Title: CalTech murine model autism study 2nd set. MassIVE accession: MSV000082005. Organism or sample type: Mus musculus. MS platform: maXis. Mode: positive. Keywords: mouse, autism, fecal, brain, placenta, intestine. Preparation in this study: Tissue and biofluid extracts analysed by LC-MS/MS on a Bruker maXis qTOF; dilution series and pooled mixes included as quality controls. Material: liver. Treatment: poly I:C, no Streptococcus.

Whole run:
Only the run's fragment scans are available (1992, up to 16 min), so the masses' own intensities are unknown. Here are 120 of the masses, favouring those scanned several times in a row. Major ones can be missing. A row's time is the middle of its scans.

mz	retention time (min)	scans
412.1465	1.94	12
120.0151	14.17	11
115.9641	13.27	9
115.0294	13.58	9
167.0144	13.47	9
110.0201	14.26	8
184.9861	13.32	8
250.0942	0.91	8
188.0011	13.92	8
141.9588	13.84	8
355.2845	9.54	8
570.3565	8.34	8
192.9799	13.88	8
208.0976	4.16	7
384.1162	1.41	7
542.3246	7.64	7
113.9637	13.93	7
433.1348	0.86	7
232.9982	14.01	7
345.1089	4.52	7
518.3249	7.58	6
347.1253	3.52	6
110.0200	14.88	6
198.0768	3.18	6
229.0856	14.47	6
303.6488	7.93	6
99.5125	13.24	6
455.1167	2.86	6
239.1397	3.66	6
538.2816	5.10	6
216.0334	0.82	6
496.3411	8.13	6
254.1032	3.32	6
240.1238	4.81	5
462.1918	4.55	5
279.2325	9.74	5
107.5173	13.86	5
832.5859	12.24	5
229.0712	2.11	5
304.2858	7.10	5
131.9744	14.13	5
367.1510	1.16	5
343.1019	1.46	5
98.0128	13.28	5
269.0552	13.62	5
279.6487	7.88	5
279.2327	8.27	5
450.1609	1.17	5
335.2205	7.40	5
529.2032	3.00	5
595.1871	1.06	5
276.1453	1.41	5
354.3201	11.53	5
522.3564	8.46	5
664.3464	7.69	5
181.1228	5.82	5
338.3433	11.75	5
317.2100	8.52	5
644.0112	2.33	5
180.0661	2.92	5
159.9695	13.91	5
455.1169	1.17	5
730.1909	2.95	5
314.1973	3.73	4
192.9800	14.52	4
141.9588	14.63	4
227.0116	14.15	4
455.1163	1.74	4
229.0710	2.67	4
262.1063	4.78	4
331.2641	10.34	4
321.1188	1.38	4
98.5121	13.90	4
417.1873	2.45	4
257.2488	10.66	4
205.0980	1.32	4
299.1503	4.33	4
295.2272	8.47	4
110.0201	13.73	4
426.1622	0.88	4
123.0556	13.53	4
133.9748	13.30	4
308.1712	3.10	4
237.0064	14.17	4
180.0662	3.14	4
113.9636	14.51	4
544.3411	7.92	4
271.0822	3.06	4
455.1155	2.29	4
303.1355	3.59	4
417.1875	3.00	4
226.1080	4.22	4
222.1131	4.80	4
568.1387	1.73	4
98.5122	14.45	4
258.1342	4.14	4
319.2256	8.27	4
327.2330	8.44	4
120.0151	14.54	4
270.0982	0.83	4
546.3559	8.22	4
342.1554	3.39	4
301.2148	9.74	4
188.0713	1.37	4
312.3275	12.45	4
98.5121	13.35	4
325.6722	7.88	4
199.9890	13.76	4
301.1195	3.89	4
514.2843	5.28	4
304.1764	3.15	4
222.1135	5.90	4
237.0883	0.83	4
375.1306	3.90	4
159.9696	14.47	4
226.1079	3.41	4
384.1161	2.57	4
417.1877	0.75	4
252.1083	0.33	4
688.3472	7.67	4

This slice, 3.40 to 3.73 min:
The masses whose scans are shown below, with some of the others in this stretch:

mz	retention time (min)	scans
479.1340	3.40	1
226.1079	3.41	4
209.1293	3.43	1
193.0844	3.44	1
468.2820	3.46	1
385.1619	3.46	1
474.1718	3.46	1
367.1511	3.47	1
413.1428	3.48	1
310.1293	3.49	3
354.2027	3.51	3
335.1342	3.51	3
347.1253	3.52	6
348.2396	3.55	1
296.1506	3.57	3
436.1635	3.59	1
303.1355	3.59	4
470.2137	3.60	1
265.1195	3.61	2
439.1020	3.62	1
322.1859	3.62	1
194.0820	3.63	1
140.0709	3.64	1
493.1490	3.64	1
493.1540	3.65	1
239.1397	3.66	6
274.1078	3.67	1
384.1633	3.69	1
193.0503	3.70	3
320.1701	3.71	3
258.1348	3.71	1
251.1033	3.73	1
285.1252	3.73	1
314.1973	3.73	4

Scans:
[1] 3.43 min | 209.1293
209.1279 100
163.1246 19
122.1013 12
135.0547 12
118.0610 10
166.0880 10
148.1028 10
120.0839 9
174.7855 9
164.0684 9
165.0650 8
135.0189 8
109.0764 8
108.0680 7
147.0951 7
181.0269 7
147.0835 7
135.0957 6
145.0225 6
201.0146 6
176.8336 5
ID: Best ion formula, uncertain: C11H17N2O2+.

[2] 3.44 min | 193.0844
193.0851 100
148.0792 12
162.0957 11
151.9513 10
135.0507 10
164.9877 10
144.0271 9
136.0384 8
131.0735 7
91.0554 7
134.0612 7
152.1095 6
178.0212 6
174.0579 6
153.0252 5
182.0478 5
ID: Best ion formula, uncertain: C9H14NaO3+. Another ion of the same compound would help confirm this.

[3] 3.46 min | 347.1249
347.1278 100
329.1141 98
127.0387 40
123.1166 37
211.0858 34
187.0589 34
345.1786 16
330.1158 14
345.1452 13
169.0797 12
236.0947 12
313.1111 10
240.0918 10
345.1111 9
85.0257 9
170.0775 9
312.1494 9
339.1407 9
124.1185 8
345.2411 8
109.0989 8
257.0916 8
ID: Tentative formulas, best first: C13H25NaO7P+, score 0.32. Neutral losses: H2O to 329.1141. Low-mass fragments fit 123.1166 C9H15+.

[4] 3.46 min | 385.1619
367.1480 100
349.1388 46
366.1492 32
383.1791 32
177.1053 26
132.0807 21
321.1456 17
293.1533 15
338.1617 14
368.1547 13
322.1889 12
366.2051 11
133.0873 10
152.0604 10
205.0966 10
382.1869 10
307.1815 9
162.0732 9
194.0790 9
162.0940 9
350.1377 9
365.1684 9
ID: Best ion formula, uncertain: C20H26NaO6+.

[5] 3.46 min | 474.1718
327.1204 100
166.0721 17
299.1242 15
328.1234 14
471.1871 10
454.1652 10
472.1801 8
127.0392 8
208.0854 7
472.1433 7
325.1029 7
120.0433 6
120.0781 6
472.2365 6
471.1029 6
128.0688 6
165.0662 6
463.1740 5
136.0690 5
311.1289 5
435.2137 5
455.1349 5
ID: Tentatively Folinic acid, Nc1nc(=O)c2c([nH]1)NCC(CNc1ccc(C(=O)NC(CCC(=O)O)C(=O)O)cc1)N2C=O (C20H23N7O7, [M+H]+). Likely class: Pteridines and derivatives.
Structure candidates for C20H23N7O7 [M+H]+, most likely first: Folinic acid, Nc1nc(=O)c2c([nH]1)NCC(CNc1ccc(C(=O)NC(CCC(=O)O)C(=O)O)cc1)N2C=O (58%) | other (42%)

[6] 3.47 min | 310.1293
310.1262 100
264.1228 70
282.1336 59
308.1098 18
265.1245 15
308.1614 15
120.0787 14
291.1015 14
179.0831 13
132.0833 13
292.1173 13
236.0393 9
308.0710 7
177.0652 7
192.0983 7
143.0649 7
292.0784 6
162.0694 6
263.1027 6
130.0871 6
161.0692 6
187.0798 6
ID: Tentative formulas, best first: C15H20NO6+, score 0.85. The first would be C15H19NO6 as [M+H]+. Assuming C15H20NO6+: assigned ions: 292.1173 C15H18NO5+, 282.1336 C14H20NO5+, 264.1228 C14H18NO4+. Neutral losses: CO to 282.1336, CH2O2 to 264.1228.

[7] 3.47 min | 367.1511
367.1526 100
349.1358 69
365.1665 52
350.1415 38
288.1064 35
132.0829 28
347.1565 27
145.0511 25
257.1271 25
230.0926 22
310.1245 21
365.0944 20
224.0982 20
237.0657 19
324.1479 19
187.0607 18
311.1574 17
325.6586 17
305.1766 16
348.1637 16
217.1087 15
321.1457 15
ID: Neutral losses: CH2O2 to 321.1457.

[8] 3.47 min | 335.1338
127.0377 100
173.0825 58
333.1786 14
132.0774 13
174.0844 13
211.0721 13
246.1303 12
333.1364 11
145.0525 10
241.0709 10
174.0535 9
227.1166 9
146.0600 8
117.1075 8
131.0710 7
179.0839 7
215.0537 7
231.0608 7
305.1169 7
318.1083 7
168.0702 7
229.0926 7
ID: Low-mass fragments fit 131.0710 C6H11O3+.

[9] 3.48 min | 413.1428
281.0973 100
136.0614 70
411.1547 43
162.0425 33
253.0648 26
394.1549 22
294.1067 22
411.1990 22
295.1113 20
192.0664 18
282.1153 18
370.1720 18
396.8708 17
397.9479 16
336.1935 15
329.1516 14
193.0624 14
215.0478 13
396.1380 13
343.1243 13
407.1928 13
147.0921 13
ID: [M+H]+ of C15H20N6O8; probably N6-Threonylcarbamoyladenosine, CC(O)C(NC(=O)Nc1ncnc2c1ncn2C1OC(CO)C(O)C1O)C(=O)O or a near isomer.

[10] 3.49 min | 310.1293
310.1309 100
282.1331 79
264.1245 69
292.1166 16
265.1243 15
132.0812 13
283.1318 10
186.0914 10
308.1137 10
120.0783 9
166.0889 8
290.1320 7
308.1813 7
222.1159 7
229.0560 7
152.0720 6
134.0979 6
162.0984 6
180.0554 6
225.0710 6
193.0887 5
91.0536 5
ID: Peaks explained: 282.1331 C14H20NO5+, 264.1245 C14H18NO4+, 132.0812 C9H10N+. Best ion formula, uncertain: C15H20NO6+.

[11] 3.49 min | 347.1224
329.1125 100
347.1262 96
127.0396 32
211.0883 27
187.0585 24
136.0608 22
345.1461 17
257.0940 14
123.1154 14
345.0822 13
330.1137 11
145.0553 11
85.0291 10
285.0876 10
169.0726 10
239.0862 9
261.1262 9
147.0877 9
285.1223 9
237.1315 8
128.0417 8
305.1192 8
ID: Ion C17H19N2O6+, likely [M+H]+ of C17H18N2O6; structure open. A better scan would help confirm this.
Structure candidates for C17H18N2O6 [M+H]+, most likely first: Nifedipine, COC(=O)C1=C(C)NC(C)=C(C(=O)OC)C1c1ccccc1[N+](=O)[O-] (18%) | other (82%)

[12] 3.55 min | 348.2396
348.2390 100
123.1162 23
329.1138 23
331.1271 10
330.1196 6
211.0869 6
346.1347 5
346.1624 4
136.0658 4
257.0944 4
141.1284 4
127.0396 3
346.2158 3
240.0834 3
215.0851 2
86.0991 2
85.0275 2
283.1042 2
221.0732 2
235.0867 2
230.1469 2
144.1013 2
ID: Low-mass fragments fit 141.1284 C9H17O+, 127.0396 C6H7O3+.

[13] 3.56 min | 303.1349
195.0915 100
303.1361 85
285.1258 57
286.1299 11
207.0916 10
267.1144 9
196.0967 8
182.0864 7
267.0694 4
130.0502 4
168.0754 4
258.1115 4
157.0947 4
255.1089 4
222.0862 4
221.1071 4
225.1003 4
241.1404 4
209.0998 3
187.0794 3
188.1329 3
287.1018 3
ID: Tentatively Aspergillspin B, OCC(O)C(O)CC(O)c1nccc2c1[nH]c1ccccc12 (C16H18N2O4, [M+H]+). Likely class: Harmala alkaloids.
Structure candidates for C16H18N2O4 [M+H]+, most likely first: Aspergillspin B, OCC(O)C(O)CC(O)c1nccc2c1[nH]c1ccccc12 (58%) | other (42%)

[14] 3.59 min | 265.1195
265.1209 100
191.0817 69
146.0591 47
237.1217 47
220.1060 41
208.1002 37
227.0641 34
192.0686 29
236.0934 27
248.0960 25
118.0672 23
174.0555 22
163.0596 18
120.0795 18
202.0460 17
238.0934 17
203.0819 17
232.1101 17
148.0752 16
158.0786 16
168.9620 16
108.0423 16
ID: Neutral losses: C3H9NO2 to 174.0555.

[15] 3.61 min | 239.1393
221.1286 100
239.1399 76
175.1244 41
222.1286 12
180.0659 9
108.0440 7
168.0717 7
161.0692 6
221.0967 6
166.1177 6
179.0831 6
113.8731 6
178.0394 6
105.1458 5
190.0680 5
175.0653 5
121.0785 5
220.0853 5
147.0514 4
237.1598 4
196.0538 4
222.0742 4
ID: Ion formula C12H19N2O3+; adduct and structure open.

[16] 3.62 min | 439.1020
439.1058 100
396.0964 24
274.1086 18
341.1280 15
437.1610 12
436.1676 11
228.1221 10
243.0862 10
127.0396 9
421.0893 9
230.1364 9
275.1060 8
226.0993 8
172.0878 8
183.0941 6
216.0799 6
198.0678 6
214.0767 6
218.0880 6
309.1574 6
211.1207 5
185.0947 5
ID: Neutral losses: HNCO to 396.0964. Low-mass fragments fit 127.0396 C6H7O3+.

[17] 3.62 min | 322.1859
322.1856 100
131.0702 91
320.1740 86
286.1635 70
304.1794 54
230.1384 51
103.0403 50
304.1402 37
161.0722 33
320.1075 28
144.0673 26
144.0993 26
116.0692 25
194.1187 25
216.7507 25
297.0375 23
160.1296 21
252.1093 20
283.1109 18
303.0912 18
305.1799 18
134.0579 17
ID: Neutral losses: 2 H2O to 286.1635.

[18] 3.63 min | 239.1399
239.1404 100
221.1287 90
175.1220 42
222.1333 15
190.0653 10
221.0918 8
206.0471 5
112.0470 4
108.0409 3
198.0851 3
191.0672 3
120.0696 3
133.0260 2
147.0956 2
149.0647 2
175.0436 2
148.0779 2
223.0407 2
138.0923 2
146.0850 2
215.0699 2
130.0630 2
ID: Ion formula C12H19N2O3+; adduct and structure open. A better scan would help confirm this.

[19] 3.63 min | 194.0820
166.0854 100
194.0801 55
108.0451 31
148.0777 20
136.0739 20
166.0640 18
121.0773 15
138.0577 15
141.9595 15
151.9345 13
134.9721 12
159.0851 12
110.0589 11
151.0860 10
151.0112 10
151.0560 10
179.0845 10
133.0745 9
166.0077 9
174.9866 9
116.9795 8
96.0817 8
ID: Low-mass fragments fit 108.0451 C6H6NO+, 96.0817 C6H10N+.

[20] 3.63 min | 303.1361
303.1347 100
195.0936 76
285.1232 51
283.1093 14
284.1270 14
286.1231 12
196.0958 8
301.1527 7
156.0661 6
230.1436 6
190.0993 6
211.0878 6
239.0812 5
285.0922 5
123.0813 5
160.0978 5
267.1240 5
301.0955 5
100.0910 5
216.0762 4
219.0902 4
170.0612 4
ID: Best ion formula, uncertain: C16H19N2O4+. A better scan would help confirm this.

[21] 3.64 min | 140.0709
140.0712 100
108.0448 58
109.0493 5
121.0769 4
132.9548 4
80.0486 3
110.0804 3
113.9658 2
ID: Ion C7H10NO2+, likely [M+H]+ of C7H9NO2; structure open. A better scan would help confirm this.

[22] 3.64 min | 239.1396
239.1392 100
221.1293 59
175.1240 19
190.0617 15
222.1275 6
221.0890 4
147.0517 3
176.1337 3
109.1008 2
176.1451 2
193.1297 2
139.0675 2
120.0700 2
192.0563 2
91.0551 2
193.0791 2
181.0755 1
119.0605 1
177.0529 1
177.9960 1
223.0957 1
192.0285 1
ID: Ion C12H19N2O3+, likely [M+H]+ of C12H18N2O3; structure open. A better scan would help confirm this.

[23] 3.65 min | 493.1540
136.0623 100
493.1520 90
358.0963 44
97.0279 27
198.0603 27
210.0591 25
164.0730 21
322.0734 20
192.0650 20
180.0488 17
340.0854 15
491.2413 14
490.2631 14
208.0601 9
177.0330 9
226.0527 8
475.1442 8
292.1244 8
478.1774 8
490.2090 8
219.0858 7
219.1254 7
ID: No annotation.

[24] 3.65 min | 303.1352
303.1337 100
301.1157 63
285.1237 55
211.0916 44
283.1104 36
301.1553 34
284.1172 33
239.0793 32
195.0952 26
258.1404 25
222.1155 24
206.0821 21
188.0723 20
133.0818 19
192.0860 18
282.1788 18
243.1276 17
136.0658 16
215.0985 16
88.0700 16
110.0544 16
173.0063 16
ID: Best ion formula, uncertain: C16H19N2O4+. A better scan would help confirm this.

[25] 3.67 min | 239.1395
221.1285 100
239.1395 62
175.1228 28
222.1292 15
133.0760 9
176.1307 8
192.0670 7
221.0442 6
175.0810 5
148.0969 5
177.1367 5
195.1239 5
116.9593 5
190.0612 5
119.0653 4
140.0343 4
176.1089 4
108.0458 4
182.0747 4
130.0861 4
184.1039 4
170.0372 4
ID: Peaks explained: 221.1285 C12H17N2O2+, 175.1228 C11H15N2+, 133.0760 C8H9N2+. Best ion formula, uncertain: C12H19N2O3+.

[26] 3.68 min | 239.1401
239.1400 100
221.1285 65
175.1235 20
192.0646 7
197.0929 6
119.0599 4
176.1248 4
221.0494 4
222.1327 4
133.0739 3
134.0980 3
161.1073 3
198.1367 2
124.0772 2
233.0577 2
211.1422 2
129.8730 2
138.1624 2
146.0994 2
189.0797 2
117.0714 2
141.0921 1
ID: Ion C12H19N2O3+, likely [M+H]+ of C12H18N2O3; structure open.

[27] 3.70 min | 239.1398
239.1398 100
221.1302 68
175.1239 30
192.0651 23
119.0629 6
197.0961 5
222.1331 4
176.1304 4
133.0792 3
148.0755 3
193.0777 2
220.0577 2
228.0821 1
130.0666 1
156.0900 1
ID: Best ion formula, uncertain: C12H19N2O3+. A better scan would help confirm this.

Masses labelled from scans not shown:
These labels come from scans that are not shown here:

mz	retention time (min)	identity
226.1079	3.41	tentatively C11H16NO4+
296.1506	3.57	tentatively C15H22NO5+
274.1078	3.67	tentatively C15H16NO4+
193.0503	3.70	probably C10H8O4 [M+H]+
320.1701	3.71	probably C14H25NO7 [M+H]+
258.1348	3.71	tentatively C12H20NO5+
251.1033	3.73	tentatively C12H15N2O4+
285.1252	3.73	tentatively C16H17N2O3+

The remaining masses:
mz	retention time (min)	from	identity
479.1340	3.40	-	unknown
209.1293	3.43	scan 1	tentatively C11H17N2O2+
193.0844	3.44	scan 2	tentatively C9H14NaO3+
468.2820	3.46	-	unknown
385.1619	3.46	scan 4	tentatively C20H26NaO6+
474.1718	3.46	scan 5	tentatively Folinic acid, C20H23N7O7 [M+H]+
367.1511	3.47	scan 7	unknown
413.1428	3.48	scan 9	likely N6-Threonylcarbamoyladenosine or an isomer, C15H20N6O8 [M+H]+
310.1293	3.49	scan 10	tentatively C15H20NO6+
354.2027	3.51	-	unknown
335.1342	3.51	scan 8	unknown
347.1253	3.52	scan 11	probably C17H18N2O6 [M+H]+
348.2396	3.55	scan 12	unknown
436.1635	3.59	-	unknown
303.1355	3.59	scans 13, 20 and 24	tentatively Aspergillspin B, C16H18N2O4 [M+H]+
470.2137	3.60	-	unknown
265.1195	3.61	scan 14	unknown
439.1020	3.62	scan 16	unknown
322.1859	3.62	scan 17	unknown
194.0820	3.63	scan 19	unknown
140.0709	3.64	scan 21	probably C7H9NO2 [M+H]+
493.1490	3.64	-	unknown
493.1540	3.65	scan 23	unknown
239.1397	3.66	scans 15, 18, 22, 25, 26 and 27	probably C12H18N2O3 [M+H]+
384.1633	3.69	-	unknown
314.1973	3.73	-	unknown